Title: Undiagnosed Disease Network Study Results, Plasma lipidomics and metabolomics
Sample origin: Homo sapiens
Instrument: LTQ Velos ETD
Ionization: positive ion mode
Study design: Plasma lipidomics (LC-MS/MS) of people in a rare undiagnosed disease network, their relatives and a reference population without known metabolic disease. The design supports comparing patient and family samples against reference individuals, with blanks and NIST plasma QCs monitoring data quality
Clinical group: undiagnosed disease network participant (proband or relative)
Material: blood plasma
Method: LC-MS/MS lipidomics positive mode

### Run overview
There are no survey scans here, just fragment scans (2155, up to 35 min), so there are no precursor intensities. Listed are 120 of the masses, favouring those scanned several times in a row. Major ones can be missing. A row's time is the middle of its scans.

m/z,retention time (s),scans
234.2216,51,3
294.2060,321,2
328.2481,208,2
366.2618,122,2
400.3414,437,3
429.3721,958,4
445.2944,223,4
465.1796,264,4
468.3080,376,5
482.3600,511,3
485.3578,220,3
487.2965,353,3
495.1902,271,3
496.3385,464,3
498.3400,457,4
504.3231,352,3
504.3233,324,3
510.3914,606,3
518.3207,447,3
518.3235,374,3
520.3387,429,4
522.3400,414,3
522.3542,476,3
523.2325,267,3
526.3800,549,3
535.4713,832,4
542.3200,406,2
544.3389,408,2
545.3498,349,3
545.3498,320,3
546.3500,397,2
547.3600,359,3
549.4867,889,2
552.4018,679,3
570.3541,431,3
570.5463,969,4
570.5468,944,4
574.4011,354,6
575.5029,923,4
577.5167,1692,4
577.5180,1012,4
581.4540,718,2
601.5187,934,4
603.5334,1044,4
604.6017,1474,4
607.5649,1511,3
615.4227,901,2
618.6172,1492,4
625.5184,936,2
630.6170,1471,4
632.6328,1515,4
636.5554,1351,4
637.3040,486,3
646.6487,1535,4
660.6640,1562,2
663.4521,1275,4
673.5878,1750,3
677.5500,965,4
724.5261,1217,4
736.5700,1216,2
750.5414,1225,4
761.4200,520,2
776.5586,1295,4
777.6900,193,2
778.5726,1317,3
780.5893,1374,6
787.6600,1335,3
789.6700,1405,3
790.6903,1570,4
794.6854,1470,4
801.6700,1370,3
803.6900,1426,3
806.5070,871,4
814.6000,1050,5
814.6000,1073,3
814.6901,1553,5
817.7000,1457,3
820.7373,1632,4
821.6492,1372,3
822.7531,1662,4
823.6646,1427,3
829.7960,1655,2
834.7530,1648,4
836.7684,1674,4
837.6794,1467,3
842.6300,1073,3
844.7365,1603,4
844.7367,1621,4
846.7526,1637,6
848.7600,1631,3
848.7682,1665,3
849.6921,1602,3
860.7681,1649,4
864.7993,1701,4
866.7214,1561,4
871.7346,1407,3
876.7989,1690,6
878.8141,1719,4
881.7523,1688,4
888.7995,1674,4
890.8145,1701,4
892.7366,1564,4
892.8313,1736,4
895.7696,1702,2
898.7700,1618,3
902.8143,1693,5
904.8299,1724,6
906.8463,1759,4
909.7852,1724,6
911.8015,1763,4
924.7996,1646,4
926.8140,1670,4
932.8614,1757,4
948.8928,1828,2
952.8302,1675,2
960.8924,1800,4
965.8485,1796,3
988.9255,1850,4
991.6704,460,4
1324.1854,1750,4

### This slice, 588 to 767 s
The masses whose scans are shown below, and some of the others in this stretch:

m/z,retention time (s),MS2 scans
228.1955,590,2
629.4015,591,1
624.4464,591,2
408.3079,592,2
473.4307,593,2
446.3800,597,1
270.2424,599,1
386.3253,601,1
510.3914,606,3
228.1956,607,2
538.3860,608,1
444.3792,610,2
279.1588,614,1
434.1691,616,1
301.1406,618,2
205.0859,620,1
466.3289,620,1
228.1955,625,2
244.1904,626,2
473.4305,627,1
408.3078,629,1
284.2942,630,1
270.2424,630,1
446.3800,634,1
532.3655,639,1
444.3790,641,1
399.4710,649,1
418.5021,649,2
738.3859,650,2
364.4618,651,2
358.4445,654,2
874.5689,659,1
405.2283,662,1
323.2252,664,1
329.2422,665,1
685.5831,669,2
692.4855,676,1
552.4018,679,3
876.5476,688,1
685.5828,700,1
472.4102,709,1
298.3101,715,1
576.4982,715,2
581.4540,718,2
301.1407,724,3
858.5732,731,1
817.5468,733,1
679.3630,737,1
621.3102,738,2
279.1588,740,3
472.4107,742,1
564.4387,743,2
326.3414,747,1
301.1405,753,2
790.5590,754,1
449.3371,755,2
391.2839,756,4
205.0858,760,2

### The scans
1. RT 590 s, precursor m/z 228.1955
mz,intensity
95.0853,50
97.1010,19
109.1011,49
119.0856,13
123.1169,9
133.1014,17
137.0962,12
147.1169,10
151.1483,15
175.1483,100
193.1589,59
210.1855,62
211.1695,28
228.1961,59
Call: Composition C13H26NO2+; not identified further. (p = 1.00). Likely class: Fatty Acyls.
Peak formulas, by exact mass: 95.0853 C7H11+; 97.1010 C7H13+; 109.1011 C8H13+; 119.0856 C9H11+; 123.1169 C9H15+; 133.1014 C10H13+; 147.1169 C11H15+; 151.1483 C11H19+; 175.1483 C13H19+; 193.1589 C13H21O+; 210.1855 C13H24NO+; 211.1695 C13H23O2+; 228.1961 precursor

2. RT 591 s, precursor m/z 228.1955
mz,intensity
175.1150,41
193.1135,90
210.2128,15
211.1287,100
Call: Tentative composition C13H26NO2+. This scan alone may not settle the call. Much of the strong signal is not assigned to this ion.

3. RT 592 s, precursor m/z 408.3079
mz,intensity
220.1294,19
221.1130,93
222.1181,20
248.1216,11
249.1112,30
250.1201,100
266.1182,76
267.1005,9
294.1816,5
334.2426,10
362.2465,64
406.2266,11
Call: Tentative composition C22H43NNaO4+. This ion alone may not settle the call. Much of the strong signal is not assigned to this ion.

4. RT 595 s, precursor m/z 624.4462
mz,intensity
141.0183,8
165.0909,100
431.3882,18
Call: Likely formula C35H58O8 ([M+NH4]+, ion C35H62NO8+). (p = 0.99). Likely class: Prenol lipids.
Peak formulas, by exact mass: 141.0183 C6H5O4+; 165.0909 C10H13O2+; 431.3882 C29H51O2+
Structure candidates for C35H58O8 [M+NH4]+, most likely first: Cc1c(C)c2c(c(C)c1OC1OC(C(=O)O)C(O)C(O)C1O)CCC(C)(CCCC(C)CCCC(C)CCCC(C)C)O2 (in silico): 0.21; something else: 0.79

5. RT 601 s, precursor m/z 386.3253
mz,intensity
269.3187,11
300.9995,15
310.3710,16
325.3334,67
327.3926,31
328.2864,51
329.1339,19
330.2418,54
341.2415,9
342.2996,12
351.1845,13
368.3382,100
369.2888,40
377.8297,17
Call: Tentative composition C22H44NO4+. Much of the strong signal is not assigned to this ion.

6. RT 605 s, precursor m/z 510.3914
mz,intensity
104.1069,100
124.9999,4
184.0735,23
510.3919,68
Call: Probably LPC O-18:0, C26H56NO6P, as [M+H]+. (p = 0.76).
Peak formulas, by exact mass: 104.1069 C5H14NO+; 124.9999 C2H6O4P+; 184.0735 C5H15NO4P+; 510.3919 precursor

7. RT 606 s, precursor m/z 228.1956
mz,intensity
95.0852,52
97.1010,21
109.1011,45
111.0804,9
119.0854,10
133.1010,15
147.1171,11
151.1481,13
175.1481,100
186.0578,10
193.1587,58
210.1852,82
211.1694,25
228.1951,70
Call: Composition C13H26NO2+; not identified further. (p = 1.00). Likely class: Fatty Acyls.
Peak formulas, by exact mass: 95.0852 C7H11+; 97.1010 C7H13+; 109.1011 C8H13+; 111.0804 C7H11O+; 119.0854 C9H11+; 133.1010 C10H13+; 147.1171 C11H15+; 151.1481 C11H19+; 175.1481 C13H19+; 193.1587 C13H21O+; 210.1852 C13H24NO+; 211.1694 C13H23O2+; 228.1951 precursor

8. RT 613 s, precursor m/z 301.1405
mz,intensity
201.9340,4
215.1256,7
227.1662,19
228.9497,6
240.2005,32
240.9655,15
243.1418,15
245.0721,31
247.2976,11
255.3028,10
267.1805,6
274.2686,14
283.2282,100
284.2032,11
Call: Tentative composition C16H22NaO4+. Much of the strong signal is not assigned to this ion.

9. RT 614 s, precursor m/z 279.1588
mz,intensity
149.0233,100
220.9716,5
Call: Likely formula C16H22O4 ([M+H]+, ion C16H23O4+). (p = 0.95). Likely class: Benzene and substituted derivatives.
Peak formulas, by exact mass: 149.0233 C8H5O3+

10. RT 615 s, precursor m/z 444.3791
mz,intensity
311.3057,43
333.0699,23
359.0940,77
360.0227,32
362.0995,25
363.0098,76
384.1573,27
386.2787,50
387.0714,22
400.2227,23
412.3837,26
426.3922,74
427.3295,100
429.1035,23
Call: Likely siloxane background ion. This scan alone may not settle the call. (p = 0.93)

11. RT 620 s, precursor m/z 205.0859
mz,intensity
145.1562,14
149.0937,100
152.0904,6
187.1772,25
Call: Tentative composition C12H13O3+. This scan alone may not settle the call. Much of the strong signal is not assigned to this ion.

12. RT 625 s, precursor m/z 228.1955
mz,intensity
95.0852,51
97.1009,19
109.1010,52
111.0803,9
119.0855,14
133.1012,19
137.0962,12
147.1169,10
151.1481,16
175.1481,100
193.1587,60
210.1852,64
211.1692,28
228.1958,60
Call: Composition C13H26NO2+; not identified further. (p = 1.00). Likely class: Fatty Acyls.
Peak formulas, by exact mass: 95.0852 C7H11+; 97.1009 C7H13+; 109.1010 C8H13+; 111.0803 C7H11O+; 119.0855 C9H11+; 133.1012 C10H13+; 147.1169 C11H15+; 151.1481 C11H19+; 175.1481 C13H19+; 193.1587 C13H21O+; 210.1852 C13H24NO+; 211.1692 C13H23O2+; 228.1958 precursor

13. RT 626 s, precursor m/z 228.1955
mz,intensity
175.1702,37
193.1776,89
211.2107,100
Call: Tentative composition C13H26NO2+. This scan alone may not settle the call. Much of the strong signal is not assigned to this ion.

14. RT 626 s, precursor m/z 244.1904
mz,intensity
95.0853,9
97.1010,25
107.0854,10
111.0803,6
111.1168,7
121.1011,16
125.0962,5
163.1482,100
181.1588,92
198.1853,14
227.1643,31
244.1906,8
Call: Composition C13H26NO3+; not identified further. (p = 1.00).
Peak formulas, by exact mass: 95.0853 C7H11+; 97.1010 C7H13+; 107.0854 C8H11+; 111.0803 C7H11O+; 111.1168 C8H15+; 121.1011 C9H13+; 125.0962 C8H13O+; 163.1482 C12H19+; 181.1588 C12H21O+; 198.1853 C12H24NO+; 227.1643 C13H23O3+; 244.1906 precursor

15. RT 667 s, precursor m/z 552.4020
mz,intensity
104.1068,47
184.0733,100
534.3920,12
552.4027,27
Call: Fragments are those of a lysophosphatidylcholine. Mass fits LPC 20:0, C28H58NO7P, as [M+H]+. Branching and the place of the chain on the backbone are not determined.
Peak formulas, by exact mass: 104.1068 C5H14NO+; 184.0733 C5H15NO4P+; 534.3920 C28H57NO6P+; 552.4027 precursor

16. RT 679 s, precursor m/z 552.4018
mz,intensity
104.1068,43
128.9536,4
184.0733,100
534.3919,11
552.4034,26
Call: [M+H]+ of LPC 20:0, C28H58NO7P (rule-based lipid annotation).
Peak formulas, by exact mass: 104.1068 C5H14NO+; 184.0733 C5H15NO4P+; 534.3919 C28H57NO6P+; 552.4034 precursor

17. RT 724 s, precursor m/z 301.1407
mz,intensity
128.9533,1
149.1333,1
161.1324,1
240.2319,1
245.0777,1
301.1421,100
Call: Composition C16H22NaO4+; not identified further. (p = 0.93).
Peak formulas, by exact mass: 149.1333 C11H17+; 161.1324 C12H17+; 245.0777 C12H14NaO4+; 301.1421 precursor
Structure candidates for C16H22O4 [M+Na]+, most likely first: ditert-butyl benzene-1,4-dicarboxylate, CC(C)(C)OC(=O)c1ccc(C(=O)OC(C)(C)C)cc1: 0.11; ditert-butyl benzene-1,3-dicarboxylate, CC(C)(C)OC(=O)c1cccc(C(=O)OC(C)(C)C)c1: 0.06; something else: 0.83

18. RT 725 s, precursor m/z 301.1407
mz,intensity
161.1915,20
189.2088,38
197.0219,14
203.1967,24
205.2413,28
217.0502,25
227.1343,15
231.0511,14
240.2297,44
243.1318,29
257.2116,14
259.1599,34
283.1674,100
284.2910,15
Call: Composition C16H22NaO4+; not identified further. This scan alone may not settle the call. Much of the strong signal is not assigned to this ion.

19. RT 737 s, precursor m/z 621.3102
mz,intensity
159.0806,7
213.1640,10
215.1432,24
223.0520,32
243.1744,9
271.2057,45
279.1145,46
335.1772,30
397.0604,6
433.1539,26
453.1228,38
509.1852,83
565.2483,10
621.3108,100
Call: Likely formula C33H50O7P2 ([M+H]+, ion C33H51O7P2+). (p = 0.96). Likely class: Benzene and substituted derivatives.
Peak formulas, by exact mass: 159.0806 C11H11O+; 213.1640 C16H21+; 215.1432 C15H19O+; 223.0520 C11H12O3P+; 243.1744 C17H23O+; 271.2057 C19H27O+; 279.1145 C15H20O3P+; 335.1772 C19H28O3P+; 397.0604 C17H19O7P2+; 433.1539 C19H31O7P2+; 453.1228 C21H27O7P2+; 509.1852 C25H35O7P2+; 565.2483 C29H43O7P2+; 621.3108 precursor

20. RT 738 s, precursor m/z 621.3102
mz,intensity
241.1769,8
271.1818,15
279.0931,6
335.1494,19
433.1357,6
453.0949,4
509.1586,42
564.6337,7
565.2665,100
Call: Composition C33H51O7P2+; not identified further. This scan alone may not settle the call.

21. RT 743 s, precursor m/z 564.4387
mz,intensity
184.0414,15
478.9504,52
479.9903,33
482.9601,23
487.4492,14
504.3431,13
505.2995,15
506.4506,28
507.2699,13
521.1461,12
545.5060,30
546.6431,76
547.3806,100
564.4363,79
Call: Composition C30H63NO6P+; not identified further. This scan alone may not settle the call. Much of the strong signal is not assigned to this ion.

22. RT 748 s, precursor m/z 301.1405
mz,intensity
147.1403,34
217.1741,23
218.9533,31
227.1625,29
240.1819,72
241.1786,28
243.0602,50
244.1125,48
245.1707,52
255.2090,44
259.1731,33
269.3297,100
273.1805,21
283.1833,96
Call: Tentative composition C16H22NaO4+. This scan alone may not settle the call. Much of the strong signal is not assigned to this ion.

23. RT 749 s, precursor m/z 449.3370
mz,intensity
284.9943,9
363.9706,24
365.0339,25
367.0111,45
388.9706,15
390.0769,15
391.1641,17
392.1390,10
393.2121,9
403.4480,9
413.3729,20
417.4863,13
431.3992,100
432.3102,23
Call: Tentative composition C26H45N2O4+. This scan alone may not settle the call. Much of the strong signal is not assigned to this ion.

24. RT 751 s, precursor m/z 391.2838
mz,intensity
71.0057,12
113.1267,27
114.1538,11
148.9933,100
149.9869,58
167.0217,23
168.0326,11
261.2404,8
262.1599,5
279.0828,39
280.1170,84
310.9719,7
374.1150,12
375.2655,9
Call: Tentative composition C24H39O4+. This scan alone may not settle the call. Much of the strong signal is not assigned to this ion.

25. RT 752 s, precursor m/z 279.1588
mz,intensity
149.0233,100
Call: Likely formula C16H22O4 ([M+H]+, ion C16H23O4+). (p = 0.97). Likely class: Benzene and substituted derivatives.
Peak formulas, by exact mass: 149.0233 C8H5O3+

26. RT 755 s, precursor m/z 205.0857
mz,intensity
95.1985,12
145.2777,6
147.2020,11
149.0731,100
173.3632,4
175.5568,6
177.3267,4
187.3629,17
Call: Tentative composition C12H13O3+. This scan alone may not settle the call. Much of the strong signal is not assigned to this ion.

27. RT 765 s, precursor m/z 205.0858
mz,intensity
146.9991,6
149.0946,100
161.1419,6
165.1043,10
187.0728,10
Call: Tentative composition C12H13O3+. This scan alone may not settle the call. Much of the strong signal is not assigned to this ion.

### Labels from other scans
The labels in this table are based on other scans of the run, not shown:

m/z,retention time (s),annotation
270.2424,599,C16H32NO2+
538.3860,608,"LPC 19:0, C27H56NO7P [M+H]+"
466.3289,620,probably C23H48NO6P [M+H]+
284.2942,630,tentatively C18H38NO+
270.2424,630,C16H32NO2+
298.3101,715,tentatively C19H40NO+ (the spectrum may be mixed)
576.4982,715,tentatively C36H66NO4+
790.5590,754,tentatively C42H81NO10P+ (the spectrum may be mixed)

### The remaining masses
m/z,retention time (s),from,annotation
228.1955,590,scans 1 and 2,C13H26NO2+
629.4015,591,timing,probably [M+Na]+ of the molecule that gives 624.4464 (C35H58O8)
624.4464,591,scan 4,probably C35H58O8 [M+NH4]+
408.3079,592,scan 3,tentatively C22H43NNaO4+ (the spectrum may be mixed)
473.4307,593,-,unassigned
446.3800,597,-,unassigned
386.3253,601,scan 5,tentatively C22H44NO4+ (the spectrum may be mixed)
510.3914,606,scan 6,"likely LPC O-18:0, C26H56NO6P [M+H]+"
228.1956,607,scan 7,C13H26NO2+
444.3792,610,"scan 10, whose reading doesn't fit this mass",unassigned
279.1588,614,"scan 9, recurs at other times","probably C16H22O4 [M+H]+ (perhaps background, or a peak's tail)"
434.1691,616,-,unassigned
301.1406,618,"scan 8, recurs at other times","tentatively C16H22NaO4+ (the spectrum may be mixed) (perhaps background, or a peak's tail)"
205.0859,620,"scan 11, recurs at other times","tentatively C12H13O3+ (the spectrum may be mixed) (perhaps background, or a peak's tail)"
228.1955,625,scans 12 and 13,C13H26NO2+
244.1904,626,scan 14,C13H26NO3+
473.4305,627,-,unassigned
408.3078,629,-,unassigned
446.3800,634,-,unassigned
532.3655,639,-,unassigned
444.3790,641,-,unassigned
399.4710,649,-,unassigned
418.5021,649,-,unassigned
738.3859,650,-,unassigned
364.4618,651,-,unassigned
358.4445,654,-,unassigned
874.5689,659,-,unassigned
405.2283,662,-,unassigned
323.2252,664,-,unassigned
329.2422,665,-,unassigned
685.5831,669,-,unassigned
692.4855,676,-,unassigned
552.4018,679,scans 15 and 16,"LPC 20:0, C28H58NO7P [M+H]+"
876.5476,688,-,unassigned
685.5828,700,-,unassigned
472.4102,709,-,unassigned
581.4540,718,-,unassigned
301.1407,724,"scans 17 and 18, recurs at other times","C16H22NaO4+ (perhaps background, or a peak's tail)"
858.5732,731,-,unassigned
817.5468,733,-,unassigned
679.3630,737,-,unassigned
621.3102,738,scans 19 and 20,probably C33H50O7P2 [M+H]+
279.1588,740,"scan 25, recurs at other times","probably C16H22O4 [M+H]+ (perhaps background, or a peak's tail)"
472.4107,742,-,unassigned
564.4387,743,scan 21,probably C30H63NO6P+ (the spectrum may be mixed)
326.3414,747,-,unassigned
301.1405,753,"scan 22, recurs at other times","tentatively C16H22NaO4+ (the spectrum may be mixed) (perhaps background, or a peak's tail)"
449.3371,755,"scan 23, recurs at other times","tentatively C26H45N2O4+ (the spectrum may be mixed) (perhaps background, or a peak's tail)"
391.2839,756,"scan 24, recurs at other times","tentatively C24H39O4+ (the spectrum may be mixed) (perhaps background, or a peak's tail)"
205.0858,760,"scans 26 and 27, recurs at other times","tentatively C12H13O3+ (the spectrum may be mixed) (perhaps background, or a peak's tail)"

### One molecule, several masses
- At 591 s, 2 masses probably come from one molecule, C35H58O8: 624.4464 [M+NH4]+ and 629.4015 [M+Na]+.